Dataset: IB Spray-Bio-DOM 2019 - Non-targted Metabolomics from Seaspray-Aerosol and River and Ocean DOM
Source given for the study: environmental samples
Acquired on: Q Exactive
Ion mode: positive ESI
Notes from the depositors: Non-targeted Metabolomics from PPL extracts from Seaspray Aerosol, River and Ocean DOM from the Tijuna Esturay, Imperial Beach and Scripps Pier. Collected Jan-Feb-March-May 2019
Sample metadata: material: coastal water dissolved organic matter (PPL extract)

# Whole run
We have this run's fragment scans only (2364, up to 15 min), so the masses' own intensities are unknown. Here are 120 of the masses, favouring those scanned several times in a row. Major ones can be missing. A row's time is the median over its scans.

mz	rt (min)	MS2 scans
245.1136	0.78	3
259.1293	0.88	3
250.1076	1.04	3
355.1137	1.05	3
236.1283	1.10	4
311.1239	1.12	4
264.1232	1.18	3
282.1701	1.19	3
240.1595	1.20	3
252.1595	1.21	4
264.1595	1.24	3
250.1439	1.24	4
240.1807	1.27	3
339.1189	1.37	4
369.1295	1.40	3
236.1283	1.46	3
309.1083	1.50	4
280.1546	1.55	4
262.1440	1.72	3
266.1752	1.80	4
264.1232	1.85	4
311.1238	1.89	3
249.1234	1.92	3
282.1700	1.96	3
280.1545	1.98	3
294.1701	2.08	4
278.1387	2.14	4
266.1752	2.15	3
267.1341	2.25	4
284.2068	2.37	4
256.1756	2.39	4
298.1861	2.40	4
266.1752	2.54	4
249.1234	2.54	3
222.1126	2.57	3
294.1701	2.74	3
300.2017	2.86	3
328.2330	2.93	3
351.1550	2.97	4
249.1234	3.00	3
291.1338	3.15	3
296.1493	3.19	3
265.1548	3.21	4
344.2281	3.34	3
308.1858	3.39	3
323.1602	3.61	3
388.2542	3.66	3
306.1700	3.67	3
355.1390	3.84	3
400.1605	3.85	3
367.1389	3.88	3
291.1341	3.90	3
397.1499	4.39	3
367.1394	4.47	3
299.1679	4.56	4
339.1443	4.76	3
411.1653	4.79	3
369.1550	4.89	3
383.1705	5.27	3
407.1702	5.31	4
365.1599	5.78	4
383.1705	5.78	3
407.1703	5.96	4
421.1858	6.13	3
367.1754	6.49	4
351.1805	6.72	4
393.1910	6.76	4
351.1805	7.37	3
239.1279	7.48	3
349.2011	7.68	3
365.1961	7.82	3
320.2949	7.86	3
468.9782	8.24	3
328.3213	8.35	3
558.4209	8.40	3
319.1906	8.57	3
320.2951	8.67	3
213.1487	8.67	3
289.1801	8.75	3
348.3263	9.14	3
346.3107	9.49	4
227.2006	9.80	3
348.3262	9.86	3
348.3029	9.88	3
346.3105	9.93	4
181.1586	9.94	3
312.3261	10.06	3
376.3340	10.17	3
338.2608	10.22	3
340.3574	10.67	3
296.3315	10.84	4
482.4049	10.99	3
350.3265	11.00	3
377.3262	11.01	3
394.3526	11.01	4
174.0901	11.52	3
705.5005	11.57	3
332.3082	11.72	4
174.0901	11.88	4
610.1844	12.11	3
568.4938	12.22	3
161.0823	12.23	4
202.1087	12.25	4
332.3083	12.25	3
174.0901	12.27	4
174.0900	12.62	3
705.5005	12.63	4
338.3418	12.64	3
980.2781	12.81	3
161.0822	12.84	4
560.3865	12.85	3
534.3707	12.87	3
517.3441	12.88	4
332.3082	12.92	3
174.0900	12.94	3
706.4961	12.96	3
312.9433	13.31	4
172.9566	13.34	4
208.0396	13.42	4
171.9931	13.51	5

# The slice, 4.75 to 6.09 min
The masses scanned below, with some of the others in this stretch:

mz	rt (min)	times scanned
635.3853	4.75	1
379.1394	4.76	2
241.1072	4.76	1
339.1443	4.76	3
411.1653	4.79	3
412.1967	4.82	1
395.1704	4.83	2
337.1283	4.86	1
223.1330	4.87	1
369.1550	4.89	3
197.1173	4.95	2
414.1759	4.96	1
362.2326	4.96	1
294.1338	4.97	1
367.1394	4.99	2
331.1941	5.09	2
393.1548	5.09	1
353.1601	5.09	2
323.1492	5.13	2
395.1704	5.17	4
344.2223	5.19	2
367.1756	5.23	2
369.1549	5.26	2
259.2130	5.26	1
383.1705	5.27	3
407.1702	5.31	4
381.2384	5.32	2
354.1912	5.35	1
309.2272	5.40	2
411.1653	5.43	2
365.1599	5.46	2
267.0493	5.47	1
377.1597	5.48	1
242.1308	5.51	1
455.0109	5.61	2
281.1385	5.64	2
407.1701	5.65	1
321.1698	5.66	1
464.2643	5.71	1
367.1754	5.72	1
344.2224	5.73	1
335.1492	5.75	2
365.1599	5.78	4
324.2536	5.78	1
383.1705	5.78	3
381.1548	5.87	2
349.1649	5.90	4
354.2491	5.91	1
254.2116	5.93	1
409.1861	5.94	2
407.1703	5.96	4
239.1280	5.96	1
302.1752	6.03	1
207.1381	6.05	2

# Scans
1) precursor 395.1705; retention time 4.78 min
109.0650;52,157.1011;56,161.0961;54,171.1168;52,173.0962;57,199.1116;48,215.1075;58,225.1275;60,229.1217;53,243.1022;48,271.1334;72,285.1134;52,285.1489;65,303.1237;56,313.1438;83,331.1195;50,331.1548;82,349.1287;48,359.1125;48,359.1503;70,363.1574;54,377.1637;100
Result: Mass differences fit 2 H2O to 359.1503, C2H6O to 349.1287, CH2O2 + H2O to 331.1548, C6H12O6 to 215.1075. C20H27O8+; most likely C20H26O8 as [M+H]+. No structure assigned. Confidence 0.93. Likely class: Prenol lipids.

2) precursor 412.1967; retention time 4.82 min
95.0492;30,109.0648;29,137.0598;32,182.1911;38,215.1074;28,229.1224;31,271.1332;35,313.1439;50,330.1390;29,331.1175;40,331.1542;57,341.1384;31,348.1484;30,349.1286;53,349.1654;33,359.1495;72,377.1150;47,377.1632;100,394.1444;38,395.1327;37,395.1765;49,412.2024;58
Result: Small ions: 137.0598 C8H9O2+, 109.0648 C7H9O+, 95.0492 C6H7O+.

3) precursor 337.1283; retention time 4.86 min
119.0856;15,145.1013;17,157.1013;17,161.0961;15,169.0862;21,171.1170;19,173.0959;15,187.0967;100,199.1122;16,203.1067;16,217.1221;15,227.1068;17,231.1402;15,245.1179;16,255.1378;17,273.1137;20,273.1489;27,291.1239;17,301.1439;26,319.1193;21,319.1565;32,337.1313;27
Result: Composition C17H21O7+; not identified further. Confidence 0.98.

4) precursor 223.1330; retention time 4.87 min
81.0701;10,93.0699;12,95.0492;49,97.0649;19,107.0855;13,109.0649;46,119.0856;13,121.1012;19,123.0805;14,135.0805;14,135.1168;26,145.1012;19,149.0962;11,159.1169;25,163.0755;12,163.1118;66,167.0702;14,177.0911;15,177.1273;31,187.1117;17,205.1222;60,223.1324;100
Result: Composition C13H19O3+; not identified further. Confidence 1.00.

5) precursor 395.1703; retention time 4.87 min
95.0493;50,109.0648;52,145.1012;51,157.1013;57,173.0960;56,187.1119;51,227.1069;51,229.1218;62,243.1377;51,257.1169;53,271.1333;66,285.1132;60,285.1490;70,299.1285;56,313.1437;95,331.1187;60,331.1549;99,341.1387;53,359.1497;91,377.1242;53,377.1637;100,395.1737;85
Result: Mass differences fit 2 H2O to 359.1497, 3 H2O to 341.1387, CH2O2 + H2O to 331.1549. C20H27O8+; most likely C20H26O8 as [M+H]+. No structure assigned. Confidence 0.94.

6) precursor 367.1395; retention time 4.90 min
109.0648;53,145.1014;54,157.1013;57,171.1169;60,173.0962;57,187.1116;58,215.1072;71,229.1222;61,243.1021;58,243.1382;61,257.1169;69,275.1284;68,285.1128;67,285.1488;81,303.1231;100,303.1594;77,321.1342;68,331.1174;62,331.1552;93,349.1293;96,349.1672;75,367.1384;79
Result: Mass differences fit H2O to 349.1293, 2 H2O to 331.1174, CH2O2 to 321.1342, CH2O2 + H2O to 303.1231. C18H23O8+; most likely C18H22O8 as [M+H]+. No structure assigned. Confidence 0.87.

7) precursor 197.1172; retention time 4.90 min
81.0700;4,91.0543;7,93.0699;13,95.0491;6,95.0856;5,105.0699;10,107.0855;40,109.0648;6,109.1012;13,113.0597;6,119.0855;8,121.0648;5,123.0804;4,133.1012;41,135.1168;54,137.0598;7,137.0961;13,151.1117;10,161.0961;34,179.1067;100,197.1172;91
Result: Level 2: Loliolide | C11H16O3 | [M+H]+ | CC1(C)CC(O)CC2(C)OC(=O)C=C12

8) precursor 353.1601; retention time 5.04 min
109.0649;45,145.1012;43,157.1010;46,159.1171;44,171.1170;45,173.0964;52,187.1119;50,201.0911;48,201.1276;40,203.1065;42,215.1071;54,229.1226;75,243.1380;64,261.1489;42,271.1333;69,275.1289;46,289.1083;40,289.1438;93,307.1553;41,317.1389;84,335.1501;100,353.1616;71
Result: Mass differences fit H2O to 335.1501, 2 H2O to 317.1389, CH2O2 + H2O to 289.1438, C6H12O6 to 173.0964. C18H25O7+; most likely C18H24O7 as [M+H]+. No structure assigned. Confidence 0.96.

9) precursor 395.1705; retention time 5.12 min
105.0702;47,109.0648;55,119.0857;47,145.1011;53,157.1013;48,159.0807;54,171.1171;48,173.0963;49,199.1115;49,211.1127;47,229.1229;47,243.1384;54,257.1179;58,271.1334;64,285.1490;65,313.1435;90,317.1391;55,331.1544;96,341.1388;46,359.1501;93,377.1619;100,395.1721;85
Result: Mass differences fit 2 H2O to 359.1501, 3 H2O to 341.1388, CH2O2 + H2O to 331.1544. C20H27O8+; most likely C20H26O8 as [M+H]+. No structure assigned. Confidence 0.92. Likely class: Prenol lipids.

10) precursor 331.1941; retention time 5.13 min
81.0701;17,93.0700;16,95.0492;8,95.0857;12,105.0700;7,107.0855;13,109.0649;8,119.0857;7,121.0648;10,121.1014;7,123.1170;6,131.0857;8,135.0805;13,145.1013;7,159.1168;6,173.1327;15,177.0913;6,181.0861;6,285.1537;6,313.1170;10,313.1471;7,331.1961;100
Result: Small ions: 173.1327 C13H17+, 107.0855 C8H11+, 95.0857 C7H11+, 93.0700 C7H9+, 81.0701 C6H9+. Candidate ion formulas, none certain: C17H31O4S+, score 0.40.

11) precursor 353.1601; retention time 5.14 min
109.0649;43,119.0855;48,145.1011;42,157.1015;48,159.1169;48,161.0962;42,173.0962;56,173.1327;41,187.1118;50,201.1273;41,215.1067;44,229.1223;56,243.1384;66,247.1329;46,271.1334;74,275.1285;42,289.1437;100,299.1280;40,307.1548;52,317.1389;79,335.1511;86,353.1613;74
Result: Mass differences fit 2 H2O to 317.1389, CH2O2 to 307.1548, CH2O2 + H2O to 289.1437, C6H12O6 to 173.0962. Tentative composition C18H25O7+. Confidence 0.83.

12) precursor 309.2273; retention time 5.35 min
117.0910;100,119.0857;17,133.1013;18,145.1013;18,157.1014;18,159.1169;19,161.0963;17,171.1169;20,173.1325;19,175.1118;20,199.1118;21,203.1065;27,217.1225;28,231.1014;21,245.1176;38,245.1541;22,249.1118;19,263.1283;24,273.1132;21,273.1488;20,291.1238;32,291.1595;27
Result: C15H33O6+; most likely C15H32O6 as [M+H]+. No structure assigned.

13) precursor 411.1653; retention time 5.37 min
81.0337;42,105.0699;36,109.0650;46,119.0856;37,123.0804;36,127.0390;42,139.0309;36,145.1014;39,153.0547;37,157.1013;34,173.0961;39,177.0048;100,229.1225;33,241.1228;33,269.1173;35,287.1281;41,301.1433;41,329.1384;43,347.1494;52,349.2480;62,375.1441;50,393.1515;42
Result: Mass differences fit 2 H2O to 375.1441, CH2O2 + H2O to 347.1494. C20H27O9+; most likely C20H26O9 as [M+H]+. No structure assigned. Confidence 0.92.

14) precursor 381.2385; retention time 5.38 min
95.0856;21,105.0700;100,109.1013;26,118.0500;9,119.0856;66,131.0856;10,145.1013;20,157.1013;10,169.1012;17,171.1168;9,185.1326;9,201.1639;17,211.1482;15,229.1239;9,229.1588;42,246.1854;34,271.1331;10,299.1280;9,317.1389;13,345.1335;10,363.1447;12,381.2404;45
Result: Small ions: 145.1013 C11H13+, 119.0856 C9H11+, 109.1013 C8H13+, 105.0700 C8H9+, 95.0856 C7H11+. Candidate ion formulas, none certain: C20H33N2O5+, score 0.41.

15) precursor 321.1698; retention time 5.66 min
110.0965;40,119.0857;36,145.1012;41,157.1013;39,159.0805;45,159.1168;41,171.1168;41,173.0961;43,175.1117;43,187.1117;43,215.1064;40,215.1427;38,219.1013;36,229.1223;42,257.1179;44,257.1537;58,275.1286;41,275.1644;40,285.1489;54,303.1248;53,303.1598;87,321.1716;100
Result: Mass differences fit H2O to 303.1598, 2 H2O to 285.1489, CH2O2 + H2O to 257.1537, C6H10O4 to 175.1117. C18H25O5+; most likely C18H24O5 as [M+H]+. No structure assigned. Confidence 0.88.

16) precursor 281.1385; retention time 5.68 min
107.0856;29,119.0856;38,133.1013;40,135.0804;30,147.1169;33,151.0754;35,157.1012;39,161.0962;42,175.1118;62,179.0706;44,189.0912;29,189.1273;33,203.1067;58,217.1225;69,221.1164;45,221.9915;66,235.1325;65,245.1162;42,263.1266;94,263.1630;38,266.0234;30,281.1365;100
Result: Mass differences fit CH2O2 to 235.1325, C2H4O2 to 221.1164, CH2O2 + H2O to 217.1225, C6H10O5 to 119.0856. Small ions: 157.1012 C12H13+, 151.0754 C9H11O2+, 147.1169 C11H15+, 133.1013 C10H13+, 119.0856 C9H11+.

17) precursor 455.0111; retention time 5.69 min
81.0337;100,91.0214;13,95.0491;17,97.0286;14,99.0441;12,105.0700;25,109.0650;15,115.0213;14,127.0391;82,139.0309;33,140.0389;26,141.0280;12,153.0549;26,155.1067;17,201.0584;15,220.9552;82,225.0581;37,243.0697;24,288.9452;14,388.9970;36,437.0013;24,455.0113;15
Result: Mass differences fit H2O to 437.0013. Small ions: 153.0549 C8H9O3+, 127.0391 C6H7O3+, 105.0700 C8H9+, 95.0491 C6H7O+, 81.0337 C5H5O+. Candidate ion formulas, none certain: C18H17O8P2S+, score 0.09.

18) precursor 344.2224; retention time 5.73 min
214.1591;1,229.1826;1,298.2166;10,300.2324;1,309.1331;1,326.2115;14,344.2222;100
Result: C21H30NO3+; most likely C21H29NO3 as [M+H]+. No structure assigned. Confidence 0.77.

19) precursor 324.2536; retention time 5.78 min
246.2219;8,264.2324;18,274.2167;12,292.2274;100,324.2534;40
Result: Composition C19H34NO3+; not identified further. Confidence 0.99.

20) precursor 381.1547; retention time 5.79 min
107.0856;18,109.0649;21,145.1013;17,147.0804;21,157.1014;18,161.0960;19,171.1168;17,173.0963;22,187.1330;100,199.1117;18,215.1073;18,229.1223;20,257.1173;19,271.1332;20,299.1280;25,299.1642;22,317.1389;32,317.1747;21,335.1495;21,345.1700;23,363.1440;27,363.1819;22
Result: C19H25O8+; most likely C19H24O8 as [M+H]+. No structure assigned. Confidence 0.83.

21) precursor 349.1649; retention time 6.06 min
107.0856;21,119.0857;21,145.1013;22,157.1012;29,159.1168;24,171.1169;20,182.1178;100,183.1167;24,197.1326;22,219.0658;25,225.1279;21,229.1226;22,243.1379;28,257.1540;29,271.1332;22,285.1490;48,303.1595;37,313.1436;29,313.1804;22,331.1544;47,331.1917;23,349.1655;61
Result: Mass differences fit H2O to 331.1544, 2 H2O to 313.1436, CH2O2 to 303.1595, CH2O2 + H2O to 285.1490. C19H25O6+; most likely C19H24O6 as [M+H]+. No structure assigned. Confidence 0.84.

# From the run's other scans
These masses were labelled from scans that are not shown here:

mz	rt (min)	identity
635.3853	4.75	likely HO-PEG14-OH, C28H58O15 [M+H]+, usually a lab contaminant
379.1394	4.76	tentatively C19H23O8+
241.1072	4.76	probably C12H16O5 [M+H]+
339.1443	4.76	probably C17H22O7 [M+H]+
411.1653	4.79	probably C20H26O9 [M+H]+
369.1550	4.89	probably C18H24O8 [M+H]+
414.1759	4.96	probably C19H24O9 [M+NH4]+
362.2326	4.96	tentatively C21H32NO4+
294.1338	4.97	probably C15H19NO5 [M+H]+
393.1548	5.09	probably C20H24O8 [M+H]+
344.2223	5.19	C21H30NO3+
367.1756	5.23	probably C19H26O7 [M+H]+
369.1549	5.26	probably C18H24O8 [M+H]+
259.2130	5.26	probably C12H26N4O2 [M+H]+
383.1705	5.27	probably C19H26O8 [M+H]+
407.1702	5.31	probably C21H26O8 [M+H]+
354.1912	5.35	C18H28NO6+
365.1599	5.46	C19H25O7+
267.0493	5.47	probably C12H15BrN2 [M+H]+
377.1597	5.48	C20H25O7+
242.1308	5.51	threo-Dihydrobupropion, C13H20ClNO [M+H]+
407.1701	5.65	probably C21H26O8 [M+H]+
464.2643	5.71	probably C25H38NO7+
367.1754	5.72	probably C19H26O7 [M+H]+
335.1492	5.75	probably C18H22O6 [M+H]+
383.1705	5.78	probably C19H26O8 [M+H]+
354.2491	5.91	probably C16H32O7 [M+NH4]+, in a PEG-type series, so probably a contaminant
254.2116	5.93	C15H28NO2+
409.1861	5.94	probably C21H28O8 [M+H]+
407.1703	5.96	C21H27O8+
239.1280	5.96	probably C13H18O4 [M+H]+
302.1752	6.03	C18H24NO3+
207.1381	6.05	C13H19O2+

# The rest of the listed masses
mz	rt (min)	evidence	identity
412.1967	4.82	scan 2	no label
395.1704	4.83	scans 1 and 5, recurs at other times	probably C20H26O8 [M+H]+ (perhaps background, or a peak's tail)
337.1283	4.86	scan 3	C17H21O7+
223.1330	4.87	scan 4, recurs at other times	C13H19O3+ (perhaps background, or a peak's tail)
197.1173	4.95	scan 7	putatively Loliolide, C11H16O3 [M+H]+
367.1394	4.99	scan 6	probably C18H22O8 [M+H]+
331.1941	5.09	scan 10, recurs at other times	no label (perhaps background, or a peak's tail)
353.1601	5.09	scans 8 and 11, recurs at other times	probably C18H24O7 [M+H]+ (perhaps background, or a peak's tail)
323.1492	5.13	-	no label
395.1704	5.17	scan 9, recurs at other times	probably C20H26O8 [M+H]+ (perhaps background, or a peak's tail)
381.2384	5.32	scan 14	no label
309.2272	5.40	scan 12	probably C15H32O6 [M+H]+
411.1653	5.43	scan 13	probably C20H26O9 [M+H]+
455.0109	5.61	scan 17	no label
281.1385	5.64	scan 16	no label
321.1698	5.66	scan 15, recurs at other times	probably C18H24O5 [M+H]+ (perhaps background, or a peak's tail)
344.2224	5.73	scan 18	probably C21H29NO3 [M+H]+
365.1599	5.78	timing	probably [M+H-H2O]+ of the molecule that gives 383.1705 (C19H26O8)
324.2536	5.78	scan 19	C19H34NO3+
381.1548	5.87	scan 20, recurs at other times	probably C19H24O8 [M+H]+ (perhaps background, or a peak's tail)
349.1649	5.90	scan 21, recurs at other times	probably C19H24O6 [M+H]+ (perhaps background, or a peak's tail)

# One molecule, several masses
- At 5.78 min, 2 masses probably come from one molecule, C19H26O8: 383.1705 [M+H]+ and 365.1599 [M+H-H2O]+.